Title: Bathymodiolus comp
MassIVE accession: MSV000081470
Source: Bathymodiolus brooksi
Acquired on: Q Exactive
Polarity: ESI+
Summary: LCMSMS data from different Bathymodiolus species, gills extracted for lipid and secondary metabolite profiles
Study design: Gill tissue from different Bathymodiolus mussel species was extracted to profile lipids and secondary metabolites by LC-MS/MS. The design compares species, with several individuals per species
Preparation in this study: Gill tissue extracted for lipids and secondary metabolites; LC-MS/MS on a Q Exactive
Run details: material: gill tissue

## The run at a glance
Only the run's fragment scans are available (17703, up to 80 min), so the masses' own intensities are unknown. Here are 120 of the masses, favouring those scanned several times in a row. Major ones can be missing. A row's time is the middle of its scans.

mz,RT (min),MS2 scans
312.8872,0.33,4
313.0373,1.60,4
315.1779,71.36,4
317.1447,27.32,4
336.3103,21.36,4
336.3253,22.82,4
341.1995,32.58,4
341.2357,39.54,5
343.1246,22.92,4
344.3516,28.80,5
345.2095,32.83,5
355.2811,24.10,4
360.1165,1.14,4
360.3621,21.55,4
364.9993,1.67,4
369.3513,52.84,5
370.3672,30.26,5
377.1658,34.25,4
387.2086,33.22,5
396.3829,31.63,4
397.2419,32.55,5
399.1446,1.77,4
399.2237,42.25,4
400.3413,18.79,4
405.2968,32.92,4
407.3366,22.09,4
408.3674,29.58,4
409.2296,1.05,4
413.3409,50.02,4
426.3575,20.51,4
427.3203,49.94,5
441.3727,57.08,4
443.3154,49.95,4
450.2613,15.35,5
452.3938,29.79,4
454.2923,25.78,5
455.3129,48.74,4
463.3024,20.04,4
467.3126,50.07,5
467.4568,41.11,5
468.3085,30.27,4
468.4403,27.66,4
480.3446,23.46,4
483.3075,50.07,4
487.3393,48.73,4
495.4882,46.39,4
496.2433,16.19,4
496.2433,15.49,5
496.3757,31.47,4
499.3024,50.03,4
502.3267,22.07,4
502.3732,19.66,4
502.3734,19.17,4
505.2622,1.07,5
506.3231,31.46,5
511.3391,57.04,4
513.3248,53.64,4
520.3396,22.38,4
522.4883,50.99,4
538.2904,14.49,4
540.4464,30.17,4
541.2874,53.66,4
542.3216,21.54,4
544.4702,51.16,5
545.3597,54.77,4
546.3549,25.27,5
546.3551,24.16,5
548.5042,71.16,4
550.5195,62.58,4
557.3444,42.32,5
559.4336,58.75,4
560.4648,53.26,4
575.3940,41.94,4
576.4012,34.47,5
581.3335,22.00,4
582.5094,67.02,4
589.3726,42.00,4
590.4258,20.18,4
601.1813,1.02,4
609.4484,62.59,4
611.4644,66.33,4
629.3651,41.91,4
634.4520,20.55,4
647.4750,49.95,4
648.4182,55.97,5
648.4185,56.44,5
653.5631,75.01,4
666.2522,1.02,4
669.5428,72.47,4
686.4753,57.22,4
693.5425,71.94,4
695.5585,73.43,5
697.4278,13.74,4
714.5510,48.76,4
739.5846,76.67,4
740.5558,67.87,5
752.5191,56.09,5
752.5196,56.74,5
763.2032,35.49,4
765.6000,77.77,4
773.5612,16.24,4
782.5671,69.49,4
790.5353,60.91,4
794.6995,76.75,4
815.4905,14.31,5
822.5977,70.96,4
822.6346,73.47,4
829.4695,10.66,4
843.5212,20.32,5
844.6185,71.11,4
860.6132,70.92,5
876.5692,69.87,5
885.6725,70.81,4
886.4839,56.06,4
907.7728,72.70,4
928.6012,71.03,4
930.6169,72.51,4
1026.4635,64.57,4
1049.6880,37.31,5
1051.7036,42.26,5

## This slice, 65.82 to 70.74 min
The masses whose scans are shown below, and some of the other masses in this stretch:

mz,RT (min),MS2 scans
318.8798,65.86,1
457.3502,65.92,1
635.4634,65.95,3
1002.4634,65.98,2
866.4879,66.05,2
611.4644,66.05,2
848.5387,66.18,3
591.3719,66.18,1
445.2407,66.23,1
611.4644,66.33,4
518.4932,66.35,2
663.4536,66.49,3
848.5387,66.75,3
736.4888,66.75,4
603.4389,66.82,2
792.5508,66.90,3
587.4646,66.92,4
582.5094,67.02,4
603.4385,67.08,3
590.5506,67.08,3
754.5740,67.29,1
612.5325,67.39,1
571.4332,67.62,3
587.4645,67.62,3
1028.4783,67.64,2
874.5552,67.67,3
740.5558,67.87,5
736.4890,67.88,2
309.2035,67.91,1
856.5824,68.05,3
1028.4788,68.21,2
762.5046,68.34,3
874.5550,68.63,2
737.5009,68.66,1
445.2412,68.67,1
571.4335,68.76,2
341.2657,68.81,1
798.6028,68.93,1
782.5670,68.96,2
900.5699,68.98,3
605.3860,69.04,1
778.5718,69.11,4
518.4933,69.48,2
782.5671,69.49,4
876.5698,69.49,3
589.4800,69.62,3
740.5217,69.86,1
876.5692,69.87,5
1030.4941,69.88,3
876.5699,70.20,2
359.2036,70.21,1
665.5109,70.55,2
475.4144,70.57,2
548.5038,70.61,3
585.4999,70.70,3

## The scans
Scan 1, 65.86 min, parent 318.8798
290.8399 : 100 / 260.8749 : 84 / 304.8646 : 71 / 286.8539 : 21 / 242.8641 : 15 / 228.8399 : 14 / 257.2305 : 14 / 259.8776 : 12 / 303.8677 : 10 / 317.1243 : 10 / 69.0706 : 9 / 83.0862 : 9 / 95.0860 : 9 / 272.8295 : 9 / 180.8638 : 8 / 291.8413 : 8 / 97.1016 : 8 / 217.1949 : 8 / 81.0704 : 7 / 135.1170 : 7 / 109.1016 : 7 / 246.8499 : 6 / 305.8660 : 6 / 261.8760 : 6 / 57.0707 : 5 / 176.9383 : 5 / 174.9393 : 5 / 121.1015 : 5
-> Reads as inorganic or metal-containing ion.

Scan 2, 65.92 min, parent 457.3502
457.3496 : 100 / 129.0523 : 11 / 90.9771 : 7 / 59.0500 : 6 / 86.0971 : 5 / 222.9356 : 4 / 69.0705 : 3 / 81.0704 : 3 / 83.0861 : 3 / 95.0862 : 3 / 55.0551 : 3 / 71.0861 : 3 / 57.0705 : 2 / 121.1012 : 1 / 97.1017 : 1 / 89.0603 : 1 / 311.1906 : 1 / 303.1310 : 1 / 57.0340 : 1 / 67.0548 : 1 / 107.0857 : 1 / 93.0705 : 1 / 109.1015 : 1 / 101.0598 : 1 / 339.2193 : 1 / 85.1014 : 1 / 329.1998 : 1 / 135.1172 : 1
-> By mass alone: 95.0862 C7H11+, 86.0971 C5H12N+, 83.0861 C6H11+, 81.0704 C6H9+, 69.0705 C5H9+. Possible markers: 86.0971 (leucine or isoleucine immonium). Formula: undetermined. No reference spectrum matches.

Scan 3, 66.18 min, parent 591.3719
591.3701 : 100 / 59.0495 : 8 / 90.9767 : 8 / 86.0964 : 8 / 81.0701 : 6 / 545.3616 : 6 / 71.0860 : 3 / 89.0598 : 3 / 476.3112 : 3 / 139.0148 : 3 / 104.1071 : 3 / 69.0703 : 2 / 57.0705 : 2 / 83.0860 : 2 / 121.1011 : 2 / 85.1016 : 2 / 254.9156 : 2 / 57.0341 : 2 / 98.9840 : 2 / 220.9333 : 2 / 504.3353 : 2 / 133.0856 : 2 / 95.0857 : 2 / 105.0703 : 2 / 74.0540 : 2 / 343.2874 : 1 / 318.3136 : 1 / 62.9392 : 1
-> By mass alone: 89.0598 C4H9O2+, 86.0964 C5H12N+, 81.0701 C6H9+, 71.0860 C5H11+, 59.0495 C3H7O+. Possible markers: 89.0598 (polyethylene glycol unit), 86.0964 (leucine or isoleucine immonium). Formula: undetermined. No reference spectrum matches.

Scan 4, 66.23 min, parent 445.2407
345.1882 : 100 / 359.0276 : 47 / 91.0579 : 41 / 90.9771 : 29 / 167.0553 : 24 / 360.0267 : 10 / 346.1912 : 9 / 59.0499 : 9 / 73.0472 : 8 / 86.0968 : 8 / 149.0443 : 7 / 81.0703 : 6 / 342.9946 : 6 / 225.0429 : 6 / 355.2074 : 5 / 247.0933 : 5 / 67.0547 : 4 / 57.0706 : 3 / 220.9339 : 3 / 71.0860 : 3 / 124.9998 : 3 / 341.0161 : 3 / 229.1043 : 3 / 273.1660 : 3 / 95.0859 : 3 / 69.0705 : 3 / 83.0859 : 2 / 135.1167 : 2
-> By mass alone: 86.0968 C5H12N+, 81.0703 C6H9+. Formula: undetermined. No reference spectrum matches.

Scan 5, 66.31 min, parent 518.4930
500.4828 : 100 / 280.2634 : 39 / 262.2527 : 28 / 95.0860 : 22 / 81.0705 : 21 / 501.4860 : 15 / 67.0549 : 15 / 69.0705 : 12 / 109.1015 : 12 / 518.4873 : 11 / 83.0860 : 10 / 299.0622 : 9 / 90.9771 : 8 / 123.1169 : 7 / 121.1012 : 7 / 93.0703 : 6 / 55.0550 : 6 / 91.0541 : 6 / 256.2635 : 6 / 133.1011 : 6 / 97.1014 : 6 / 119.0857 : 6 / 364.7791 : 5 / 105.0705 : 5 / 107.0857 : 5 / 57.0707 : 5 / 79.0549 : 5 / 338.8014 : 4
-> Composition C34H64NO2+; not identified further.

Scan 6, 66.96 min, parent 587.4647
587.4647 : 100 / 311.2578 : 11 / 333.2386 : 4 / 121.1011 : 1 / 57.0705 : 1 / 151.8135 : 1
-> Best ion formula, uncertain: C35H64NaO5+.

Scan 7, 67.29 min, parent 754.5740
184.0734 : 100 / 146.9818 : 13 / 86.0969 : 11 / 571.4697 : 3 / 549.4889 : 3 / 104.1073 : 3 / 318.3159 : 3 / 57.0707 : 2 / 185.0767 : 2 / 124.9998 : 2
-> Best ion formula, uncertain: C43H81NO7P+.

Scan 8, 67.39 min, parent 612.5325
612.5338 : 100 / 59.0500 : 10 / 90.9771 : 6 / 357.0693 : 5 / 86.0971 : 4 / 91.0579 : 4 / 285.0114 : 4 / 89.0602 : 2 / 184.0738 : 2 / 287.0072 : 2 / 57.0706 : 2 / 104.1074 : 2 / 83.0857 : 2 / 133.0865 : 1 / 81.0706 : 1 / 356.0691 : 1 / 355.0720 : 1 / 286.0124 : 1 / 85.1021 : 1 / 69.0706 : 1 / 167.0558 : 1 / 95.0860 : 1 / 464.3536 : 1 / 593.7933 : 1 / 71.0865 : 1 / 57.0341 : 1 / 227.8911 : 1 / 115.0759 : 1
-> Tentatively the lipid Cer 38:3;O2 (C38H71NO3, [M+Na]+). This ion alone may not settle the call.

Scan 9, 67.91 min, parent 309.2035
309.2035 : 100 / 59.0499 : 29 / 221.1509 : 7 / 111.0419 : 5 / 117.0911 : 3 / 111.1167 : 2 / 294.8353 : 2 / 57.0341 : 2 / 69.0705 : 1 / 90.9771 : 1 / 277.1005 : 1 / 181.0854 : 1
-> Tentatively 2,2,4-Trimethyl-1,3-pentadienol diisobutyrate, CC(C)C(=O)OCC(C)(C)C(OC(=O)C(C)C)C(C)C or a related isomer (C16H30O4, [M+Na]+).
Ranked candidates for C16H30O4 [M+Na]+:
30% 2,2,4-Trimethyl-1,3-pentadienol diisobutyrate, CC(C)C(=O)OCC(C)(C)C(OC(=O)C(C)C)C(C)C
70% something else

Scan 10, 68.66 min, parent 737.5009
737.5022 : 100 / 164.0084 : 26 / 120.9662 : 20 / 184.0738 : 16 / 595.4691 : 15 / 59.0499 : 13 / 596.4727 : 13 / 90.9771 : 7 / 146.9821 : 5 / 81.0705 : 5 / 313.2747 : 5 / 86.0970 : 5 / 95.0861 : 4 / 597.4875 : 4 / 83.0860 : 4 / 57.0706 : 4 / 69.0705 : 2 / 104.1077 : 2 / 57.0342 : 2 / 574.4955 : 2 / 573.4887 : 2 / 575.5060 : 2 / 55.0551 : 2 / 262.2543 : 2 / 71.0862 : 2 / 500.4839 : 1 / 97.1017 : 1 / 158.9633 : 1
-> By mass alone: 95.0861 C7H11+, 86.0970 C5H12N+, 83.0860 C6H11+, 81.0705 C6H9+, 57.0706 C4H9+. Formula: undetermined. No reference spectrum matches.

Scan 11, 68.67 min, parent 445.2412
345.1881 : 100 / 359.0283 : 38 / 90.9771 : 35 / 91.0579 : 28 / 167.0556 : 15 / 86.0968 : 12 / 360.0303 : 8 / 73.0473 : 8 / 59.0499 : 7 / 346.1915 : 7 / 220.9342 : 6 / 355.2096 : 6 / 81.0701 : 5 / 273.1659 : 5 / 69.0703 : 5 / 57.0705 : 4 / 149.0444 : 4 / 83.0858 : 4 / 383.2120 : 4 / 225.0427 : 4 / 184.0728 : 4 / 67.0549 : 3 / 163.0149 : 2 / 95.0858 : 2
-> By mass alone: 86.0968 C5H12N+, 81.0701 C6H9+. Formula: undetermined. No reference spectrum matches.

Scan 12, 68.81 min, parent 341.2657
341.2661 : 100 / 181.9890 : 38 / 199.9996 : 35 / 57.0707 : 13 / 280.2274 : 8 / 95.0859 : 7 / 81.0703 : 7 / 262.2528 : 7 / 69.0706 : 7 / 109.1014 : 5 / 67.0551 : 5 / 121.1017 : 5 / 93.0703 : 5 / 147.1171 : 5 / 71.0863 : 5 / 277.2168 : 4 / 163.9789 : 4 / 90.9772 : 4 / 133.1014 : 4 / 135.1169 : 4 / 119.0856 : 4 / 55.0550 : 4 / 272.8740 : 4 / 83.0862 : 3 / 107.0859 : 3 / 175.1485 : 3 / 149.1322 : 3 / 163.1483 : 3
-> By mass alone: 121.1017 C9H13+, 109.1014 C8H13+, 95.0859 C7H11+, 93.0703 C7H9+, 81.0703 C6H9+. Formula: undetermined. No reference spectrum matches.

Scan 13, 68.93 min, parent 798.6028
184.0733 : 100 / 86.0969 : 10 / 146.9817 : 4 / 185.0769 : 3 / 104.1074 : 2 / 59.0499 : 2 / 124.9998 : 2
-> Best ion formula, uncertain: C45H85NO8P+.

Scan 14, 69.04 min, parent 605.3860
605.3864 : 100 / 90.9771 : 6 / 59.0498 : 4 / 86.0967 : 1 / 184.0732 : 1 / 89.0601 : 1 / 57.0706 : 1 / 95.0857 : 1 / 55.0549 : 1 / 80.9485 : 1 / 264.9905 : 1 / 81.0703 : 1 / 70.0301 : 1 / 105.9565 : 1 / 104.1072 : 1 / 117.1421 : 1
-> By mass alone: 95.0857 C7H11+, 89.0601 C4H9O2+, 86.0967 C5H12N+, 59.0498 C3H7O+, 55.0549 C4H7+. Possible markers: 89.0601 (polyethylene glycol unit). Formula: undetermined. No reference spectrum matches.

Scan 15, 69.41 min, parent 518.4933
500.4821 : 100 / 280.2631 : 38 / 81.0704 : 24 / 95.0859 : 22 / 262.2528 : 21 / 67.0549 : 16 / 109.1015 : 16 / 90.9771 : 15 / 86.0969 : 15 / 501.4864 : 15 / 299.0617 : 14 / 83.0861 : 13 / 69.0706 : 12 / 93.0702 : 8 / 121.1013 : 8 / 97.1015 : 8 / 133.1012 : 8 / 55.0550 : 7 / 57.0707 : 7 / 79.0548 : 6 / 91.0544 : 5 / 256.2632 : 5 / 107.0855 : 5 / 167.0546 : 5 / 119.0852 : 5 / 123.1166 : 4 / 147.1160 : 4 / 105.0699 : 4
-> Ion C34H64NO2+, likely [M+H-H2O]+ of C34H65NO3; structure open.

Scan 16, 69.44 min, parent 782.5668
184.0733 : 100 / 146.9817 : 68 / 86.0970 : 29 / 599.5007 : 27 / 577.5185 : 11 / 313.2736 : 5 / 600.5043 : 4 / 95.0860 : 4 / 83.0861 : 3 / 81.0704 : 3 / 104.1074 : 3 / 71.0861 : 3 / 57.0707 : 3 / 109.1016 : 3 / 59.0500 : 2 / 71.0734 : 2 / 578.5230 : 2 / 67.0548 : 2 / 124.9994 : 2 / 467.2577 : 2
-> Composition C42H82NNaO8P+; not identified further. Class: Glycerophospholipids.

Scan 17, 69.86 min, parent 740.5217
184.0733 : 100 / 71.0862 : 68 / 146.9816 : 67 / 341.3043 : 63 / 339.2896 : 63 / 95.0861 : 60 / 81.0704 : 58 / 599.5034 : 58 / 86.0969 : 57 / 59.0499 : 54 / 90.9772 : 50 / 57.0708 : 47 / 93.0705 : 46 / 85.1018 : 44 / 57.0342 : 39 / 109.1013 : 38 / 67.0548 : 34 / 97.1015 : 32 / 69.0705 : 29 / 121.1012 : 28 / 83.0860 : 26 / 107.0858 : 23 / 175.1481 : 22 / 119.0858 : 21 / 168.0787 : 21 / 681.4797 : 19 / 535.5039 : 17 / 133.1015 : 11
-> Composition C41H75NO8P+; not identified further. Class: Glycerophospholipids.

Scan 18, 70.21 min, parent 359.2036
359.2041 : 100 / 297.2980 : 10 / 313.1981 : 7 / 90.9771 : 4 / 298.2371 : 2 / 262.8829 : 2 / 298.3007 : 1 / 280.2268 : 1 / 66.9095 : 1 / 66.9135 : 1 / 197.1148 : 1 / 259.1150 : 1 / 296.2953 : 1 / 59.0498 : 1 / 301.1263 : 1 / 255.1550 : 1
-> Mass differences fit CH2O2 to 313.1981. By mass alone: 59.0498 C3H7O+. Formula: undetermined. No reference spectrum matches.

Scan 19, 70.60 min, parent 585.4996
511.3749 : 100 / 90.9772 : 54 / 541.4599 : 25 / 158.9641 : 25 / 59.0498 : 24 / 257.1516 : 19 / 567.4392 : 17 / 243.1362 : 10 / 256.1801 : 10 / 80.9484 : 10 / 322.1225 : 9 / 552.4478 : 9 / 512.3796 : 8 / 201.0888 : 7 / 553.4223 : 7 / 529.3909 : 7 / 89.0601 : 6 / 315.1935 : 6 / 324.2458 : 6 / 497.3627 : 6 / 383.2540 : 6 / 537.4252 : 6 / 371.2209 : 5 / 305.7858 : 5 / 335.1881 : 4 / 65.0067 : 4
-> By mass alone: 89.0601 C4H9O2+, 59.0498 C3H7O+. Formula: undetermined. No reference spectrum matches.

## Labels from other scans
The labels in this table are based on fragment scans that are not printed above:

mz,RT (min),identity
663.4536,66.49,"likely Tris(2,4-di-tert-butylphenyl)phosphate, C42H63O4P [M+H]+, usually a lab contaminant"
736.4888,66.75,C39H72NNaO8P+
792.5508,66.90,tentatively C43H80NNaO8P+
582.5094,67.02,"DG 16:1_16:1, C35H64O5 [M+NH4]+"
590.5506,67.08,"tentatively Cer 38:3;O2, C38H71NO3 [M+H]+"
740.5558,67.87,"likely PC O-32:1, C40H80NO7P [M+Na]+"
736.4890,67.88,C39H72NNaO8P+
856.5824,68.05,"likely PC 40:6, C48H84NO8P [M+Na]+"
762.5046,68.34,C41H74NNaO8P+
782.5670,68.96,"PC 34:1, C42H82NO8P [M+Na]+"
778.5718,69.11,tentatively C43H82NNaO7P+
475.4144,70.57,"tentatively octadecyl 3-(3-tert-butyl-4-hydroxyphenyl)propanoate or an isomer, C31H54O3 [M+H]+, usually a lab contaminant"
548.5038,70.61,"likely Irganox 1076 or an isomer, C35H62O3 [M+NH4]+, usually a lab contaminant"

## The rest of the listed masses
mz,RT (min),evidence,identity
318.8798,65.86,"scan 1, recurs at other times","probably an inorganic or metal-containing ion (perhaps background, or a peak's tail)"
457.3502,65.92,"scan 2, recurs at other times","no label (perhaps background, or a peak's tail)"
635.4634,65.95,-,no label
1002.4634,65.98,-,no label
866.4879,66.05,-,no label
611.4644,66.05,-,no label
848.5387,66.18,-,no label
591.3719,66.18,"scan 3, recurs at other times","no label (perhaps background, or a peak's tail)"
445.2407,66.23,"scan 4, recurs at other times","no label (perhaps background, or a peak's tail)"
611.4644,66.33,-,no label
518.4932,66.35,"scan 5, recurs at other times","C34H64NO2+ (perhaps background, or a peak's tail)"
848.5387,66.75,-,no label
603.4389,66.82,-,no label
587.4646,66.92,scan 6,tentatively C35H64NaO5+
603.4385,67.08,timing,probably [M+K]+ of the molecule that gives 582.5094 (DG 16:1_16:1)
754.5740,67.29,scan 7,tentatively C43H81NO7P+
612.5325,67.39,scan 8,"tentatively Cer 38:3;O2, C38H71NO3 [M+Na]+"
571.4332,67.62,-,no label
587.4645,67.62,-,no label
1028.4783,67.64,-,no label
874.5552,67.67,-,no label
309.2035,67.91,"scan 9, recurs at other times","tentatively 2,2,4-Trimethyl-1,3-pentadienol diisobutyrate or an isomer, C16H30O4 [M+Na]+, usually a lab contaminant (perhaps background, or a peak's tail)"
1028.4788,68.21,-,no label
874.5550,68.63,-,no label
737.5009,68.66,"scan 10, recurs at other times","no label (perhaps background, or a peak's tail)"
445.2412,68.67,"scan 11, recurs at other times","no label (perhaps background, or a peak's tail)"
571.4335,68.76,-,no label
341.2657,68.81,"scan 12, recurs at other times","no label (perhaps background, or a peak's tail)"
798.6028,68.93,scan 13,tentatively C45H85NO8P+
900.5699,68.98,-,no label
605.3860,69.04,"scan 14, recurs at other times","no label (perhaps background, or a peak's tail)"
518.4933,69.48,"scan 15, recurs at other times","probably C34H65NO3 [M+H-H2O]+ (perhaps background, or a peak's tail)"
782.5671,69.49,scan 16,C42H82NNaO8P+
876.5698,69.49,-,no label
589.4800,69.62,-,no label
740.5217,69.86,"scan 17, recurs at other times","C41H75NO8P+ (perhaps background, or a peak's tail)"
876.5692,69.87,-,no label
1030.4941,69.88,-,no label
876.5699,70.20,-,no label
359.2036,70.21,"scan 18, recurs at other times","no label (perhaps background, or a peak's tail)"
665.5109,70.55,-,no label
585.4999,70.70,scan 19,no label

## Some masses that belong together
- At 67.02 min, 2 masses probably come from one molecule, DG 16:1_16:1 (C35H64O5): 582.5094 [M+NH4]+ and 603.4385 [M+K]+.